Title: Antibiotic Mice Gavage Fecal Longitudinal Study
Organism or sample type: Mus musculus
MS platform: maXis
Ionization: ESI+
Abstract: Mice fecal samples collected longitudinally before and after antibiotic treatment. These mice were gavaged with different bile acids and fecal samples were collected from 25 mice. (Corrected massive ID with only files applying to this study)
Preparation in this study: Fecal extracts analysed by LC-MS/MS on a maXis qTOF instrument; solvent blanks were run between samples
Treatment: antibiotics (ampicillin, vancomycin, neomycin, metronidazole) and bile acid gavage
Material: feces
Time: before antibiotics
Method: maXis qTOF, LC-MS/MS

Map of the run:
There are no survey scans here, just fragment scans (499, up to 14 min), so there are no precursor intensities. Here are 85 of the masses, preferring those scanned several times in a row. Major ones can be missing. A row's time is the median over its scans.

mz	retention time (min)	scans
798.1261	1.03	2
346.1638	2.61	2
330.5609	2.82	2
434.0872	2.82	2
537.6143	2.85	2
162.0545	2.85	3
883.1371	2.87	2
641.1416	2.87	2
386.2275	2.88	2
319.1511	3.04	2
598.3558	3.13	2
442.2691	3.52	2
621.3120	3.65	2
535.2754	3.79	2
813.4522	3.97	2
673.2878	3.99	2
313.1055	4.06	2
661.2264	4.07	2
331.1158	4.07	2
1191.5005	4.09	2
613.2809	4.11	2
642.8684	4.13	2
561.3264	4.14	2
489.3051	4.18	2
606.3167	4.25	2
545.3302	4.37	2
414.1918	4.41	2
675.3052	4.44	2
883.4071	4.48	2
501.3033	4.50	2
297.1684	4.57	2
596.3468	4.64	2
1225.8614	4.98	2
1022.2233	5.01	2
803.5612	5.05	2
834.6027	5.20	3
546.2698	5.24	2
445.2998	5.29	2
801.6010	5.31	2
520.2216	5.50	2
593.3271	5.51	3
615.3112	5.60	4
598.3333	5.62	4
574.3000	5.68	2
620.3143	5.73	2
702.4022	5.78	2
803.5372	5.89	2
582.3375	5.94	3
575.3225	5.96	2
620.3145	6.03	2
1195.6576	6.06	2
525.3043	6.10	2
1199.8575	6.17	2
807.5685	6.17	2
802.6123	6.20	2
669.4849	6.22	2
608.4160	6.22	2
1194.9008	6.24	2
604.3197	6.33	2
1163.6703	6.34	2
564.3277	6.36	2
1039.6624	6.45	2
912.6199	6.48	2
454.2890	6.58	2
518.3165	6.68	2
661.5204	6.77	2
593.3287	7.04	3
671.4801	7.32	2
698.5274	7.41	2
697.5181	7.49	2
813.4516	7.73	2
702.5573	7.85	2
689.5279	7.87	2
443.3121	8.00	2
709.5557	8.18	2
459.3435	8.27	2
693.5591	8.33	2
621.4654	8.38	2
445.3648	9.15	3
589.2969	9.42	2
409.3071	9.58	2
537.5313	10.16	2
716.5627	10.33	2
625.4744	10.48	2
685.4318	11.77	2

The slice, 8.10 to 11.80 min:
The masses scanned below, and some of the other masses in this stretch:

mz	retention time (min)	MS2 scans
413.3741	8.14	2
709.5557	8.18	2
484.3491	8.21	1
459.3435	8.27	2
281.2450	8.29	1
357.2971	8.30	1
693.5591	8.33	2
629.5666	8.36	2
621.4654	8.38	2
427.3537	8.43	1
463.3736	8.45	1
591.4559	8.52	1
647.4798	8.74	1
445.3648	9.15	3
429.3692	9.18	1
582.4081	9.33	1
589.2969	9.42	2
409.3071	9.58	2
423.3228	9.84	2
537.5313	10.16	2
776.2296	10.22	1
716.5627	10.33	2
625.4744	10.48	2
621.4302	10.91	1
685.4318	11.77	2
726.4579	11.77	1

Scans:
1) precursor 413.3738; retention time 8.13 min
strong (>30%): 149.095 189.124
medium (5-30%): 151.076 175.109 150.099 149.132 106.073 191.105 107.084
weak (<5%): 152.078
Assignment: By mass alone: 149.132 C11H17+. Formula candidates: C24H49N2O3+ 0.37. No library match.

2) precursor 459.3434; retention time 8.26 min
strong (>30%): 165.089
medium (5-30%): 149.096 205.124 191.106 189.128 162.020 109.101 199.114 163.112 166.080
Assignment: The ion is C29H47O4+. A better scan would help confirm this.

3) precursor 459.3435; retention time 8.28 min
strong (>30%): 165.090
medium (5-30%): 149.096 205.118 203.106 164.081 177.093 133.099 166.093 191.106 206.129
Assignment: The ion is C29H47O4+. A better scan would help confirm this. Estimated probability 0.91.
Peak assignments: 149.096: C10H13O+; 165.090: C10H13O2+; 191.106: C12H15O2+; 203.106: C13H15O2+

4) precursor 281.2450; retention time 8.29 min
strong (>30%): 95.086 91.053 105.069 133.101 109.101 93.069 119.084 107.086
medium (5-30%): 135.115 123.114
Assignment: A weak lead: FA 18:2, C18H32O2, [M+H]+. Estimated probability 0.56.
Peak assignments: 93.069: C7H9+ (C11H24O2 lost); 95.086: C7H11+ (C11H22O2 lost); 105.069: C8H9+; 107.086: C8H11+ (C10H22O2 lost); 109.101: C8H13+ (C10H20O2 lost); 133.101: C10H13+

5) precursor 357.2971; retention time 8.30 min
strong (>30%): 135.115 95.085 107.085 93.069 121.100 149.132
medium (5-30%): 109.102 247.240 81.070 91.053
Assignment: [M+H]+ of MG 18:1, C21H40O4; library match, given at the level the spectrum supports. Double-bond position and branching are not determined.
Peak assignments: 81.070: C6H9+; 95.085: C7H11+; 107.085: C8H11+; 109.102: C8H13+; 121.100: C9H13+; 149.132: C11H17+

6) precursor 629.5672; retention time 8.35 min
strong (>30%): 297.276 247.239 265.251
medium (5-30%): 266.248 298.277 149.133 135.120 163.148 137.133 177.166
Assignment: By mass alone: 163.148 C12H19+, 149.133 C11H17+, 137.133 C10H17+. Formula: undetermined. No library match.

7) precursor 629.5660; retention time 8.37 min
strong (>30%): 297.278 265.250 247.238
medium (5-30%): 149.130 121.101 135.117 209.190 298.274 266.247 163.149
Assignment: By mass alone: 163.149 C12H19+, 135.117 C10H15+, 121.101 C9H13+. Formula: undetermined. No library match.

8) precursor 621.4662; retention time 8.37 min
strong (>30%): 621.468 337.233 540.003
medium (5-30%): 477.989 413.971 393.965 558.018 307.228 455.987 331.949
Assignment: Tentative composition C35H66NaO7+. A better scan would help confirm this. Much of the strong signal is not assigned to this ion.

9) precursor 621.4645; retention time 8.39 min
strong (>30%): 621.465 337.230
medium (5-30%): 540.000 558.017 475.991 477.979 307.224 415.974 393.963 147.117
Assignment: Tentative composition C35H66NaO7+. A better scan would help confirm this. Much of the strong signal is not assigned to this ion.

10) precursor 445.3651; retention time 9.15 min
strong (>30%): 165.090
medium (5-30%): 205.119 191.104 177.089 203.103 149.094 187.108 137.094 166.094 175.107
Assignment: The ion is C29H49O3+. A better scan would help confirm this.

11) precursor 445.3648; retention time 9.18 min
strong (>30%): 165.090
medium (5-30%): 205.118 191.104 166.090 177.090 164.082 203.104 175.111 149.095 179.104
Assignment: Tentative composition C29H49O3+. Estimated probability 0.72.
Peak assignments: 149.095: C10H13O+; 164.082: C10H12O2+•; 165.090: C10H13O2+; 175.111: C12H15O+; 177.090: C11H13O2+
Candidates for C29H48O3 [M+H]+, with the chance of each: Cc1c(C)c2c(c(C)c1O)CC(=O)C(C)(CCCC(C)CCCC(C)CCCC(C)C)O2: 7%; Cc1c(C)c2c(c(C)c1O)CCC(C)(CCCC(C)CCCC(C)CCCC1(C)CO1)O2 (in silico): 6%; Cc1c(C)c2c(c(C)c1O)CCC(C)(CCCC(C)CCCC(C)CCCC(C)C=O)O2 (in silico): 5%; not listed: 82%

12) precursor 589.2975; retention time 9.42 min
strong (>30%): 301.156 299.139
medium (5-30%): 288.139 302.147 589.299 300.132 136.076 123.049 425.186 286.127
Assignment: Ion C33H41N4O6+, likely [M+H]+ of C33H40N4O6; structure open. A better scan would help confirm this. Estimated probability 0.71.
Peak assignments: 136.076: C8H10NO+; 286.127: C13H20NO6+; 288.139: C20H18NO+; 299.139: C17H19N2O3+; 300.132: C16H18N3O3+; 301.156: C17H21N2O3+; 302.147: C13H22N2O6+•; 425.186: C27H25N2O3+ (C6H16N2O3 lost); 589.299: C33H41N4O6+ precursor
Candidates for C33H40N4O6 [M+H]+, with the chance of each: CCC1=C(C)C(=Cc2[nH]c(Cc3[nH]c(C=C4NC(=O)C(CC)=C4C)c(C)c3CCC(=O)O)c(CCC(=O)O)c2C)NC1=O: 18%; CCC1=C(C)C(=Cc2[nH]c(Cc3[nH]c(C=C4NC(=O)C(C)=C4CC)c(C)c3CCC(=O)O)c(CCC(=O)O)c2C)NC1=O: 14%; CCC1=C(C)C(=O)N=C1Cc1[nH]c(Cc2[nH]c(CC3=NC(=O)C(C)=C3CC)c(C)c2CCC(=O)O)c(CCC(=O)O)c1C: 5%; CCC1=C(C)C(=O)NC1=Cc1[nH]c(Cc2[nH]c(CC3=NC(=O)C(C)=C3CC)c(CCC(=O)O)c2C)c(C)c1CCC(=O)O: 3%; not listed: 60%

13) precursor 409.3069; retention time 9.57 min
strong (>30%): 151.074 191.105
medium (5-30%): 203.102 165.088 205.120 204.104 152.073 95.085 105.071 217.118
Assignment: Ion C28H41O2+, likely [M+H]+ of C28H40O2; structure open. A better scan would help confirm this. Estimated probability 0.71.
Peak assignments: 95.085: C7H11+; 151.074: C9H11O2+; 191.105: C12H15O2+

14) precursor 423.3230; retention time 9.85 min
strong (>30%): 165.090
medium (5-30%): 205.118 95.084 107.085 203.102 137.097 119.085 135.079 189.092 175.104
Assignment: The ion is C29H43O2+. A better scan would help confirm this. Estimated probability 0.92.
Peak assignments: 107.085: C8H11+; 119.085: C9H11+; 165.090: C10H13O2+

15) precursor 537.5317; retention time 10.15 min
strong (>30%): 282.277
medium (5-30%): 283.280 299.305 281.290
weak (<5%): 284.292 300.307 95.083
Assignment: Tentatively N-[2-(hexadecanoylamino)ethyl]hexadecanamide, CCCCCCCCCCCCCCCC(=O)NCCNC(=O)CCCCCCCCCCCCCCC or a related isomer (C34H68N2O2, [M+H]+). Estimated probability 0.68.
Peak assignments: 282.277: C18H36NO+; 299.305: C18H39N2O+

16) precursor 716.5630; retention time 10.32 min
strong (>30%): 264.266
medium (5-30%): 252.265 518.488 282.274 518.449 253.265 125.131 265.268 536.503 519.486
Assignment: Tentative composition C40H78NO9+. A better scan would help confirm this.

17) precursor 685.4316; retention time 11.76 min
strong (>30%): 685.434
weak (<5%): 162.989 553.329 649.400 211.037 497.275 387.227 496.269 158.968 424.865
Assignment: Tentative composition C42H63NaO4P+. Another ion of the same compound would help confirm this.

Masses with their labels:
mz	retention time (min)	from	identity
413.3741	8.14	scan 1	unassigned
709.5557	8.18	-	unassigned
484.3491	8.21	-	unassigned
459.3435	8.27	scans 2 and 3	probably C29H47O4+
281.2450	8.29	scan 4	tentatively FA 18:2, C18H32O2 [M+H]+
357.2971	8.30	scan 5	putatively MG 18:1, C21H40O4 [M+H]+
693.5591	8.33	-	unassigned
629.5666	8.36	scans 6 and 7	unassigned
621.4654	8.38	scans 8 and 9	tentatively C35H66NaO7+ (the spectrum may be mixed)
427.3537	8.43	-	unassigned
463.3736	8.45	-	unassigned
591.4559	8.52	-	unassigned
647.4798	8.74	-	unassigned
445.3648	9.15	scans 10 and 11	probably C29H49O3+
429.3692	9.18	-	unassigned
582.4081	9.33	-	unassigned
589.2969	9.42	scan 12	probably C33H40N4O6 [M+H]+
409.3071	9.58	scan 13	probably C28H40O2 [M+H]+
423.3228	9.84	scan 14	probably C29H43O2+
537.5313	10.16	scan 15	tentatively N-[2-(hexadecanoylamino)ethyl]hexadecanamide or an isomer, C34H68N2O2 [M+H]+, usually a lab contaminant
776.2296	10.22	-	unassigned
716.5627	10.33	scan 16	tentatively C40H78NO9+
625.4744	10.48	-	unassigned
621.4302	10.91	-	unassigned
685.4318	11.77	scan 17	tentatively C42H63NaO4P+
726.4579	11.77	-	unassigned